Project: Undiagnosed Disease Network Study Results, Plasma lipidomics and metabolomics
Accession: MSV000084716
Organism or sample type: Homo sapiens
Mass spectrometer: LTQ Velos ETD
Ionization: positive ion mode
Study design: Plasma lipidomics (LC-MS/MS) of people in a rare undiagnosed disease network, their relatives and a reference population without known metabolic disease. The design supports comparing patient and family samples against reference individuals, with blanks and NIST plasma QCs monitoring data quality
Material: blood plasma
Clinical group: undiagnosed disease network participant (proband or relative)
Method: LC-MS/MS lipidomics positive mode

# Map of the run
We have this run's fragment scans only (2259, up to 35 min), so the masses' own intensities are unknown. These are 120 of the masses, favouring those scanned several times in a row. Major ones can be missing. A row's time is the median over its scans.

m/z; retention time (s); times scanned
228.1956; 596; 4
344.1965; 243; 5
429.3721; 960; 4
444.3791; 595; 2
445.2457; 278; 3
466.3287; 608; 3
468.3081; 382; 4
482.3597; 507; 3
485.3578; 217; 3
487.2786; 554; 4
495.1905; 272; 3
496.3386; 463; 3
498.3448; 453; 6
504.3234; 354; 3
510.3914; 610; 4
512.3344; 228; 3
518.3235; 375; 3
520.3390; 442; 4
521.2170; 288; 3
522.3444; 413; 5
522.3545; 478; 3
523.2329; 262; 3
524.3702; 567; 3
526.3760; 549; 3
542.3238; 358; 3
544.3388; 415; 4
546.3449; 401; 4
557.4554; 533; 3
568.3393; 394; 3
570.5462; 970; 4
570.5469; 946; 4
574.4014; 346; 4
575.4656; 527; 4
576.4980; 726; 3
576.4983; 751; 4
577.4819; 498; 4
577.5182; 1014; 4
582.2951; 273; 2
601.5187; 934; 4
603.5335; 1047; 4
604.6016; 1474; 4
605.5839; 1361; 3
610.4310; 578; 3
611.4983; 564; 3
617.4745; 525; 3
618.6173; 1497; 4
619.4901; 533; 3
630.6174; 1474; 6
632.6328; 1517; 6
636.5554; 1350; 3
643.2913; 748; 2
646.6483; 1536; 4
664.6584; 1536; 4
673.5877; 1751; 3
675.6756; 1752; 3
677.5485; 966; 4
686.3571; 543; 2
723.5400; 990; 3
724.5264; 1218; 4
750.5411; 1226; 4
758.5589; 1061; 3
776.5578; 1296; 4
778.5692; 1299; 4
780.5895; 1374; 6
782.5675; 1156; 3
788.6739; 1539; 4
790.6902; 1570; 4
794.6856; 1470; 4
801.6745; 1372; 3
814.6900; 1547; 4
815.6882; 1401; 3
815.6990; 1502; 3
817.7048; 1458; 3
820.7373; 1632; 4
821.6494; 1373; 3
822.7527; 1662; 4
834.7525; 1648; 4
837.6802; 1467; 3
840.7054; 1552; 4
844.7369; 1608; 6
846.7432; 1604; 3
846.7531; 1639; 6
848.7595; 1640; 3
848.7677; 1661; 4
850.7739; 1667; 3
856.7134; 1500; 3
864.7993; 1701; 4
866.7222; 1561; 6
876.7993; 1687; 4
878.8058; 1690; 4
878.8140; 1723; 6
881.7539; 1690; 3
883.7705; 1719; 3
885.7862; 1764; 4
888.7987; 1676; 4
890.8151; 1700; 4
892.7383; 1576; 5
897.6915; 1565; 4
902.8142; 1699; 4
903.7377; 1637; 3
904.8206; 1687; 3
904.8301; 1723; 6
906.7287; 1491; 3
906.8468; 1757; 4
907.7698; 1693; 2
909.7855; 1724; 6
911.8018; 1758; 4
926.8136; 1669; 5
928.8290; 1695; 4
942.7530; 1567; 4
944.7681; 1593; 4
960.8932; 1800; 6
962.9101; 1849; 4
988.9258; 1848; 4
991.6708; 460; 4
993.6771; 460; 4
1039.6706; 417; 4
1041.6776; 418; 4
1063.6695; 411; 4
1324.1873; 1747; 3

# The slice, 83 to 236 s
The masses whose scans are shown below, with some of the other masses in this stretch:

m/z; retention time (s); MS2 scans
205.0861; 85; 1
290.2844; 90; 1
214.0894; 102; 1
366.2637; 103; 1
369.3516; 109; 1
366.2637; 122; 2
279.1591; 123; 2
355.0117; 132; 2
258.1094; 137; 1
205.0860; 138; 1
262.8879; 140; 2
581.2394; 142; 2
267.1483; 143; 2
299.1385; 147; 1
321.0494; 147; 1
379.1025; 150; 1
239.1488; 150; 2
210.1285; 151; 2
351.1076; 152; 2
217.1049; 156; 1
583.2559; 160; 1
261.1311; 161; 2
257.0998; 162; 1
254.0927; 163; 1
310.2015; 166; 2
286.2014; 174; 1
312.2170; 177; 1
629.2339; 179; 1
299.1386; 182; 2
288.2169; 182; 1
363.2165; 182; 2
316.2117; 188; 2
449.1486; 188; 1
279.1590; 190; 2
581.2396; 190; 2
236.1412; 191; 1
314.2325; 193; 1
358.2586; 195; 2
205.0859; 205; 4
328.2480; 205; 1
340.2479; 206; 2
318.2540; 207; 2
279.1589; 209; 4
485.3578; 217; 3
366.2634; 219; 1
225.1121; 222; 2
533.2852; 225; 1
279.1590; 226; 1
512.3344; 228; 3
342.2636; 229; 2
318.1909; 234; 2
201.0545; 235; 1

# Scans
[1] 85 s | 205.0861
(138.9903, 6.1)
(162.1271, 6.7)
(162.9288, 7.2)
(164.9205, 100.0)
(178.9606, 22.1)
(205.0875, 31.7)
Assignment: Likely inorganic or metal-containing ion. This scan alone may not settle the call. Estimated probability 0.78.

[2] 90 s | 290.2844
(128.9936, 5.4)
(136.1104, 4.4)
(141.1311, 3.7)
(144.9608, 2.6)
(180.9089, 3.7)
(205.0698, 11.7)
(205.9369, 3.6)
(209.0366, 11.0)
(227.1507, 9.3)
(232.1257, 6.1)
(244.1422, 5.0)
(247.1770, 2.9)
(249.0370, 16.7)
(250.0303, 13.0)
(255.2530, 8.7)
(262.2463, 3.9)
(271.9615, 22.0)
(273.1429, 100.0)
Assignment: Tentative composition C20H36N+. This scan alone may not settle the call. Much of the strong signal is not assigned to this ion.

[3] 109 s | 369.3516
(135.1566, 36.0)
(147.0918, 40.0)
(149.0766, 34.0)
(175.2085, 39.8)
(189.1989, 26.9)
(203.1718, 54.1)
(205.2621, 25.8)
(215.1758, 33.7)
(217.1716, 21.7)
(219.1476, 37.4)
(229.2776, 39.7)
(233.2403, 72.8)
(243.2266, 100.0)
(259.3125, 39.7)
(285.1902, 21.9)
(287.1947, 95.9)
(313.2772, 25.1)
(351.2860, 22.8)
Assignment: Tentative composition C27H45+. This scan alone may not settle the call. Much of the strong signal is not assigned to this ion.

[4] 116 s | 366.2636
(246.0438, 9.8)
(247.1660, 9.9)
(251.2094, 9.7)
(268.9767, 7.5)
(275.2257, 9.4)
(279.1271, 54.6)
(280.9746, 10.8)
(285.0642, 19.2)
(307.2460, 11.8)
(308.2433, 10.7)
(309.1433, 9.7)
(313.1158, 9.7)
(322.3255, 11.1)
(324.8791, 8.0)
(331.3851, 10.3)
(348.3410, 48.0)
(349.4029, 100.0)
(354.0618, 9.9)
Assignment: Tentative composition C21H36NO4+. This scan alone may not settle the call. Much of the strong signal is not assigned to this ion.

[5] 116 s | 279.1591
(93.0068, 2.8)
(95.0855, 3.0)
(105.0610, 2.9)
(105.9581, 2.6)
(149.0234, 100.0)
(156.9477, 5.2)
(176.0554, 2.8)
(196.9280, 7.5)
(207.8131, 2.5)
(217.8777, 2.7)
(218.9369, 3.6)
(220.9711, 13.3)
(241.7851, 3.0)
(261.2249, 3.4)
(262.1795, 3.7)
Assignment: Ion C16H23O4+, likely [M+H]+ of C16H22O4; structure open. Estimated probability 0.95. Class: Benzene and substituted derivatives.
Assigned peaks: 149.0234 C8H5O3+ loss of C8H18O

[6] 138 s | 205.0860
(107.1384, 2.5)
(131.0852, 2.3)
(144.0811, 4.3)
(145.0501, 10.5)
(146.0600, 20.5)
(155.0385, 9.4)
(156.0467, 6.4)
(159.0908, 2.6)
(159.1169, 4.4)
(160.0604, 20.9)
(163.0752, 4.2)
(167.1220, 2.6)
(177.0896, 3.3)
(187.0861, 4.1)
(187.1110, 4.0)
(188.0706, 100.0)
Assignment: Composition C12H13O3+; not identified further. This scan alone may not settle the call.

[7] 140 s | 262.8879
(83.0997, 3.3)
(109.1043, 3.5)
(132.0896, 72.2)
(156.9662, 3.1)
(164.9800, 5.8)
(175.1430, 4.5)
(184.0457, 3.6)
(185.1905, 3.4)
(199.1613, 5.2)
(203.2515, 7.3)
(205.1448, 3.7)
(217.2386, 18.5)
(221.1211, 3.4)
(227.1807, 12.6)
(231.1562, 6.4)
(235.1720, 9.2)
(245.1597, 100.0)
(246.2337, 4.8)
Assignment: Likely inorganic or metal-containing ion. This scan alone may not settle the call. Estimated probability 0.78.

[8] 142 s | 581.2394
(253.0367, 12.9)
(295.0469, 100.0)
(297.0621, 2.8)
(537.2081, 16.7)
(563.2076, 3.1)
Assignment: Tentative composition C33H33N4O6+. Estimated probability 0.73. Class: Tetrapyrroles and derivatives. This scan alone may not settle the call.

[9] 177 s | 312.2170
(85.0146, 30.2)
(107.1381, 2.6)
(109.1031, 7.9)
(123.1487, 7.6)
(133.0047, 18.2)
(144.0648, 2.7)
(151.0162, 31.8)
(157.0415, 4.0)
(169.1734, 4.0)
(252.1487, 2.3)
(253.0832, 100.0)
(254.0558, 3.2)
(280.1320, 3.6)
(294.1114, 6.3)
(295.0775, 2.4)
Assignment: Tentative composition C17H30NO4+. This scan alone may not settle the call. Much of the strong signal is not assigned to this ion.

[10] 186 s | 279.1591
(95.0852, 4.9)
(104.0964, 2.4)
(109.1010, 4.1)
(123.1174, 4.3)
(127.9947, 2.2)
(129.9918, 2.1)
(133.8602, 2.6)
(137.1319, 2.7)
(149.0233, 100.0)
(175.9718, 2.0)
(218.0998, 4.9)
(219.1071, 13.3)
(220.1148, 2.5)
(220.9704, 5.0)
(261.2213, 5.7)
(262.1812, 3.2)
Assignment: Composition C16H23O4+; not identified further. Estimated probability 0.95. Class: Benzene and substituted derivatives. This scan alone may not settle the call.
Chance of each structure for C16H22O4 [M+H]+: 0.24 Dibutyl phthalate, CCCCOC(=O)c1ccccc1C(=O)OCCCC; 0.05 Diisobutyl phthalate, CC(C)COC(=O)c1ccccc1C(=O)OCC(C)C; 0.04 Octyl hydrogen phthalate, CCCCCCCCOC(=O)c1ccccc1C(=O)O; 0.67 something else
Assigned peaks: 95.0852 C7H11+ loss of C9H12O4; 109.1010 C8H13+ loss of C8H10O4; 123.1174 C9H15+ loss of C7H8O4; 149.0233 C8H5O3+ loss of C8H18O

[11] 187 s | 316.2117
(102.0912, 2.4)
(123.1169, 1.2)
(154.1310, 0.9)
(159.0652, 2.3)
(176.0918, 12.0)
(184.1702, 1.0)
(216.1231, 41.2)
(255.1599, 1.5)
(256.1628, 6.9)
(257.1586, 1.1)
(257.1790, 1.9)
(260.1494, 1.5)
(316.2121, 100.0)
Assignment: Ion C16H30NO5+, likely [M+H]+ of C16H29NO5; structure open. Estimated probability 0.77.
Chance of each structure for C16H29NO5 [M+H]+: 0.37 COC(=O)CCC(=O)OCCN1C(C)(C)CC(O)CC1(C)C; 0.17 C=C(CC(=O)OC)OOCCN1C(C)(C)CC(O)CC1(C)C; 0.46 something else
Assigned peaks: 102.0912 C5H12NO+; 159.0652 C7H11O4+ loss of C9H19NO; 176.0918 C7H14NO4+ loss of C9H16O; 216.1231 C10H18NO4+ loss of C6H12O; 316.2121 precursor

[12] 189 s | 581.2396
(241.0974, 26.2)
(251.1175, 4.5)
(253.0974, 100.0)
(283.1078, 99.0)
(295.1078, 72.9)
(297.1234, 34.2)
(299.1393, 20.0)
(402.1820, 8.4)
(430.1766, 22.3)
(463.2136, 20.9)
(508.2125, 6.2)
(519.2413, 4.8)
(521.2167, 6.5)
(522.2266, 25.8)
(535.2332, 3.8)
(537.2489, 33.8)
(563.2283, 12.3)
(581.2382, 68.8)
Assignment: Ion C33H33N4O6+, likely [M+H]+ of C33H32N4O6; structure open. Estimated probability 0.74. Class: Tetrapyrroles and derivatives.
Chance of each structure for C33H32N4O6 [M+H]+: 0.07 C#CC1=C(C)C(=O)NC1=Cc1[nH]c(C=C2N=C(C=C3NC(=O)C(C=C)=C3C)C(C)=C2CCC(=O)O)c(CCC(=O)O)c1C (in silico); 0.03 C=CC1=C(C)C(=Cc2[nH]c(C=C3NC(=O)C(C=CC(=O)O)=C3C)c(C)c2C=C)N=C1C=C1NC(=O)C(CCC(=O)O)=C1C (in silico); 0.90 something else
Assigned peaks: 241.0974 C14H13N2O2+; 251.1175 C16H15N2O+; 253.0974 C15H13N2O2+; 283.1078 C16H15N2O3+; 295.1078 C17H15N2O3+; 297.1234 C17H17N2O3+; 299.1393 C17H19N2O3+; 402.1820 C24H24N3O3+ loss of C9H9NO3; 430.1766 C25H24N3O4+ loss of C8H9NO2; 463.2136 C29H27N4O2+ loss of C4H6O4; 508.2125 C32H30NO5+ loss of CH3N3O; 521.2167 C31H29N4O4+ loss of C2H4O2; 537.2489 C32H33N4O4+ loss of CO2; 563.2283 C33H31N4O5+ loss of H2O; 581.2382 precursor

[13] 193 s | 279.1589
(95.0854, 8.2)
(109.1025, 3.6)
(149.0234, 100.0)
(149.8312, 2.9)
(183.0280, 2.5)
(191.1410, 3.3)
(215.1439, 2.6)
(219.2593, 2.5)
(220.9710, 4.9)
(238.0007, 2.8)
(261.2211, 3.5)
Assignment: [M+H]+ of C16H22O4; a weak lead is Dibutyl phthalate, CCCCOC(=O)c1ccccc1C(=O)OCCCC or something close to it. Estimated probability 0.51. Class: Benzene and substituted derivatives.
Assigned peaks: 95.0854 C7H11+ loss of C9H12O4; 149.0234 C8H5O3+ loss of C8H18O

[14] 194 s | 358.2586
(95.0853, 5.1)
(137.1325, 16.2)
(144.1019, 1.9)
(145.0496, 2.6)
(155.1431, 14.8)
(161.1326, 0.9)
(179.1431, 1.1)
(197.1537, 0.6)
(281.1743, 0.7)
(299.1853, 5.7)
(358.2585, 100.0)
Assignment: Ion C19H36NO5+, likely [M+H]+ of C19H35NO5; structure open. Estimated probability 0.86.
Assigned peaks: 95.0853 C7H11+; 137.1325 C10H17+; 144.1019 C7H14NO2+; 145.0496 C6H9O4+; 155.1431 C10H19O+; 161.1326 C12H17+; 179.1431 C12H19O+ loss of C7H17NO4; 281.1743 C16H25O4+; 299.1853 C16H27O5+ loss of C3H9N; 358.2585 precursor

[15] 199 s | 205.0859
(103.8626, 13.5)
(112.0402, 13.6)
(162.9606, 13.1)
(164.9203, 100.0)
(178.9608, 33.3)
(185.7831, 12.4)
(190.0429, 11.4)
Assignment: Tentative composition C12H13O3+. This scan alone may not settle the call.

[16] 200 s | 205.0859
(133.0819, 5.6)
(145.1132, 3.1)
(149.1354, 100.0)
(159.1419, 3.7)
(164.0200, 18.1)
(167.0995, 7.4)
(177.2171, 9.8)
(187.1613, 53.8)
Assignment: Tentative composition C12H13O3+. This scan alone may not settle the call. Much of the strong signal is not assigned to this ion.

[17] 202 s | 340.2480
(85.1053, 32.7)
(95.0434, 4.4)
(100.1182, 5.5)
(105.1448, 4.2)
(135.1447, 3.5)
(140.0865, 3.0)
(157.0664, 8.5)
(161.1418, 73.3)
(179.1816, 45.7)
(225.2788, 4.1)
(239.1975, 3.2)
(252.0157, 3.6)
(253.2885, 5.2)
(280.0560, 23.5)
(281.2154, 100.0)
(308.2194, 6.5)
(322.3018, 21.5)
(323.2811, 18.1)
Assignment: Tentative composition C19H34NO4+. Much of the strong signal is not assigned to this ion.

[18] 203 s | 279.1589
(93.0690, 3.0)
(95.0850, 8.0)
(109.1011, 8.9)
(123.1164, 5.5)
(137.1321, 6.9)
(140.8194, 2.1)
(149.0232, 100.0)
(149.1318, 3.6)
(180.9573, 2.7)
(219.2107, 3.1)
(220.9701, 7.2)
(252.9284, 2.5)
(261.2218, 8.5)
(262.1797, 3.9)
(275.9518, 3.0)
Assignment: Ion C16H23O4+, likely [M+H]+ of C16H22O4; structure open. Estimated probability 0.96. Class: Benzene and substituted derivatives.
Assigned peaks: 95.0850 C7H11+ loss of C9H12O4; 109.1011 C8H13+ loss of C8H10O4; 123.1164 C9H15+ loss of C7H8O4; 137.1321 C10H17+ loss of C6H6O4; 149.0232 C8H5O3+ loss of C8H18O

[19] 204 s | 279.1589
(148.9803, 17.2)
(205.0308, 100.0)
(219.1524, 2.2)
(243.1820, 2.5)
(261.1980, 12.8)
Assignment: Composition C16H23O4+; not identified further. This scan alone may not settle the call. Much of the strong signal is not assigned to this ion.

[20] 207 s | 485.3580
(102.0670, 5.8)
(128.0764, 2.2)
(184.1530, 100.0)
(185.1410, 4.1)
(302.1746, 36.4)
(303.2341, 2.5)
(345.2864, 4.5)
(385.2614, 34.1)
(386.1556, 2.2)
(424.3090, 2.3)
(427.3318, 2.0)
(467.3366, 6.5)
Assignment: Composition C26H49N2O6+; not identified further. This scan alone may not settle the call. Much of the strong signal is not assigned to this ion.

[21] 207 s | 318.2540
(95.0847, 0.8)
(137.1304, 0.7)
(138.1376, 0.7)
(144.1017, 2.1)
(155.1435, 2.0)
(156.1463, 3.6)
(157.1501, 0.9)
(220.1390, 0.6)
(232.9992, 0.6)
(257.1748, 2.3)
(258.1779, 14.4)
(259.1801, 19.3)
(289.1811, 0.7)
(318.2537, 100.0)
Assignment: Mass differences fit C3H9N to 259.1801. Fragments with one fitting formula: 155.1435 C10H19O+.

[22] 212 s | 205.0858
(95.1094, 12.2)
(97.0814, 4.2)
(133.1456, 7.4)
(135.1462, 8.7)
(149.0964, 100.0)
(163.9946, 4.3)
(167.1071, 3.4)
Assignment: Tentative composition C12H13O3+. Estimated probability 0.50.
Chance of each structure for C12H12O3 [M+H]+: 0.24 4-ethyl-7-methoxycoumarin, CCc1cc(=O)oc2cc(OC)ccc12; 0.76 something else
Assigned peaks: 149.0964 C10H13O+ loss of C2O2

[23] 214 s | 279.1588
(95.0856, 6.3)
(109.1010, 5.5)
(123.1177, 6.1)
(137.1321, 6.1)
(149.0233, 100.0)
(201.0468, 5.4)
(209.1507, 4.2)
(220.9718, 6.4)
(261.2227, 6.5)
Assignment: [M+H]+ of C16H22O4; a weak lead is Dibutyl phthalate, CCCCOC(=O)c1ccccc1C(=O)OCCCC or something close to it. Estimated probability 0.51. Class: Benzene and substituted derivatives.
Assigned peaks: 95.0856 C7H11+ loss of C9H12O4; 109.1010 C8H13+ loss of C8H10O4; 123.1177 C9H15+ loss of C7H8O4; 137.1321 C10H17+ loss of C6H6O4; 149.0233 C8H5O3+ loss of C8H18O

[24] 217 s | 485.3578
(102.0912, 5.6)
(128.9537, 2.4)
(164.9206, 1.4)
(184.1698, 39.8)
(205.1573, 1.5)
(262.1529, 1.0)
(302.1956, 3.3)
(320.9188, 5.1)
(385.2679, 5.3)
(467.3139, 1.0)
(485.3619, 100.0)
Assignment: Fragments with one fitting formula: 102.0912 C5H12NO+. Formula candidates: C26H49N2O6+, score 0.23.

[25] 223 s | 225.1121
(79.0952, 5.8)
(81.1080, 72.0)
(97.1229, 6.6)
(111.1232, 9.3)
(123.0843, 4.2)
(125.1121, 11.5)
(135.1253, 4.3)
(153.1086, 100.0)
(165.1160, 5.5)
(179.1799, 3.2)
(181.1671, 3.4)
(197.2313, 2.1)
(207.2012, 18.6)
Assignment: Tentative composition C12H17O4+. This scan alone may not settle the call. Much of the strong signal is not assigned to this ion.

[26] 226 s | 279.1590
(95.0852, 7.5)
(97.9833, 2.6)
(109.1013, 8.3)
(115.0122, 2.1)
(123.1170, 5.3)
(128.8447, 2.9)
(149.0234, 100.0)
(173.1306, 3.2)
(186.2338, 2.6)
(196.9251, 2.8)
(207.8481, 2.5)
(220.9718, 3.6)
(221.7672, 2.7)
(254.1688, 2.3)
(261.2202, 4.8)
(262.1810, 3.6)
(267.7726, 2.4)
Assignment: Ion C16H23O4+, likely [M+H]+ of C16H22O4; structure open. Estimated probability 0.83. Class: Benzene and substituted derivatives. This scan alone may not settle the call.
Chance of each structure for C16H22O4 [M+H]+: 0.08 Dibutyl phthalate, CCCCOC(=O)c1ccccc1C(=O)OCCCC; 0.03 Diisobutyl phthalate, CC(C)COC(=O)c1ccccc1C(=O)OCC(C)C; 0.03 Octyl hydrogen phthalate, CCCCCCCCOC(=O)c1ccccc1C(=O)O; 0.86 something else
Assigned peaks: 95.0852 C7H11+ loss of C9H12O4; 109.1013 C8H13+ loss of C8H10O4; 123.1170 C9H15+ loss of C7H8O4; 149.0234 C8H5O3+ loss of C8H18O

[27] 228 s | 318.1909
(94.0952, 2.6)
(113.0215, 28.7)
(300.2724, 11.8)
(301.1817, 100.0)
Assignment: Tentative composition C15H28NO6+. This scan alone may not settle the call. Much of the strong signal is not assigned to this ion.

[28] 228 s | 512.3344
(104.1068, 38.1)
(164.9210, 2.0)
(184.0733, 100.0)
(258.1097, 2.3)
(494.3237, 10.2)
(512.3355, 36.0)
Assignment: Tentatively the lipid LPC 16:0;O (C24H50NO8P, [M+H]+). Estimated probability 0.99.
Assigned peaks: 104.1068 C5H14NO+; 184.0733 C5H15NO4P+; 494.3237 C24H49NO7P+ loss of H2O; 512.3355 precursor

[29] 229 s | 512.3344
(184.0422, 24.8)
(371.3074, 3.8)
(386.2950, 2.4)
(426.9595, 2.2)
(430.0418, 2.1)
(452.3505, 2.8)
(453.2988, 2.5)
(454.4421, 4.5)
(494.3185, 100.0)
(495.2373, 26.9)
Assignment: Composition C24H51NO8P+; not identified further. This scan alone may not settle the call.

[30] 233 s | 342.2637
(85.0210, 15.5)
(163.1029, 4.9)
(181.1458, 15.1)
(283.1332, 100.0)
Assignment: Tentative composition C19H36NO4+. This scan alone may not settle the call. Much of the strong signal is not assigned to this ion.

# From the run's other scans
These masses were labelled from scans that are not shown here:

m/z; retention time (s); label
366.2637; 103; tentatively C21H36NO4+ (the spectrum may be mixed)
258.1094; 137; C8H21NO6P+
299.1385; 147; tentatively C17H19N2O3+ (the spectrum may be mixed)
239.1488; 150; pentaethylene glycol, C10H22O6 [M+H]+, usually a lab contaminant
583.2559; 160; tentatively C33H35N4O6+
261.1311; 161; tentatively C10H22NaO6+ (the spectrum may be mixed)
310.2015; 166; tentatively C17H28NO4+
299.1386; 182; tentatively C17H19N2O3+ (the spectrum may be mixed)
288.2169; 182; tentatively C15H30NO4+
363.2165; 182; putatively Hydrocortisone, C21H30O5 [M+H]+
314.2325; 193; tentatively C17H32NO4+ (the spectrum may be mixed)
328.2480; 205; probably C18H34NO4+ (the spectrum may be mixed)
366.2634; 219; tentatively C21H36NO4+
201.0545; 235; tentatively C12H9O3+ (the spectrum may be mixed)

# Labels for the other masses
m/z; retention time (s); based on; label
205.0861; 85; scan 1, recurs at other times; probably an inorganic or metal-containing ion (perhaps background, or a peak's tail)
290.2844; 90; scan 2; tentatively C20H36N+ (the spectrum may be mixed)
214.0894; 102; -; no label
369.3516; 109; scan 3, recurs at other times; tentatively C27H45+ (the spectrum may be mixed) (perhaps background, or a peak's tail)
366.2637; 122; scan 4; tentatively C21H36NO4+ (the spectrum may be mixed)
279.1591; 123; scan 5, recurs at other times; probably C16H22O4 [M+H]+ (perhaps background, or a peak's tail)
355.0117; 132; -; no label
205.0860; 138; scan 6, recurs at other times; probably C12H13O3+ (perhaps background, or a peak's tail)
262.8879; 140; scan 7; probably an inorganic or metal-containing ion
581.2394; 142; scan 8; tentatively C33H33N4O6+
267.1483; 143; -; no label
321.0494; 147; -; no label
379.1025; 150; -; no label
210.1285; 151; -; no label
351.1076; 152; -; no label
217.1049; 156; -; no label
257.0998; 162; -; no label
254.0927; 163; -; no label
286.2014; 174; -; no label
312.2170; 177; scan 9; tentatively C17H30NO4+ (the spectrum may be mixed)
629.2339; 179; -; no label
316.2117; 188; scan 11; probably C16H29NO5 [M+H]+
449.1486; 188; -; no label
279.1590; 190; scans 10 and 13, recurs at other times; tentatively Dibutyl phthalate or an isomer, C16H22O4 [M+H]+, usually a lab contaminant (perhaps background, or a peak's tail)
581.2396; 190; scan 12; probably C33H32N4O6 [M+H]+
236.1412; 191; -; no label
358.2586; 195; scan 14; probably C19H35NO5 [M+H]+
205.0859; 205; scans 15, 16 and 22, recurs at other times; tentatively C12H13O3+ (perhaps background, or a peak's tail)
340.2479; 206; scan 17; tentatively C19H34NO4+ (the spectrum may be mixed)
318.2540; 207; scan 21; no label
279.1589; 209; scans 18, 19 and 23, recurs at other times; tentatively Dibutyl phthalate or an isomer, C16H22O4 [M+H]+, usually a lab contaminant (perhaps background, or a peak's tail)
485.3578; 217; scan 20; probably C26H49N2O6+ (the spectrum may be mixed)
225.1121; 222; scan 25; tentatively C12H17O4+ (the spectrum may be mixed)
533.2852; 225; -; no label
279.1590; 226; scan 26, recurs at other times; probably C16H22O4 [M+H]+ (perhaps background, or a peak's tail)
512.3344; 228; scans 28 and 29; tentatively LPC 16:0;O, C24H50NO8P [M+H]+
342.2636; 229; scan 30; tentatively C19H36NO4+ (the spectrum may be mixed)
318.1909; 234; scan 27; tentatively C15H28NO6+ (the spectrum may be mixed)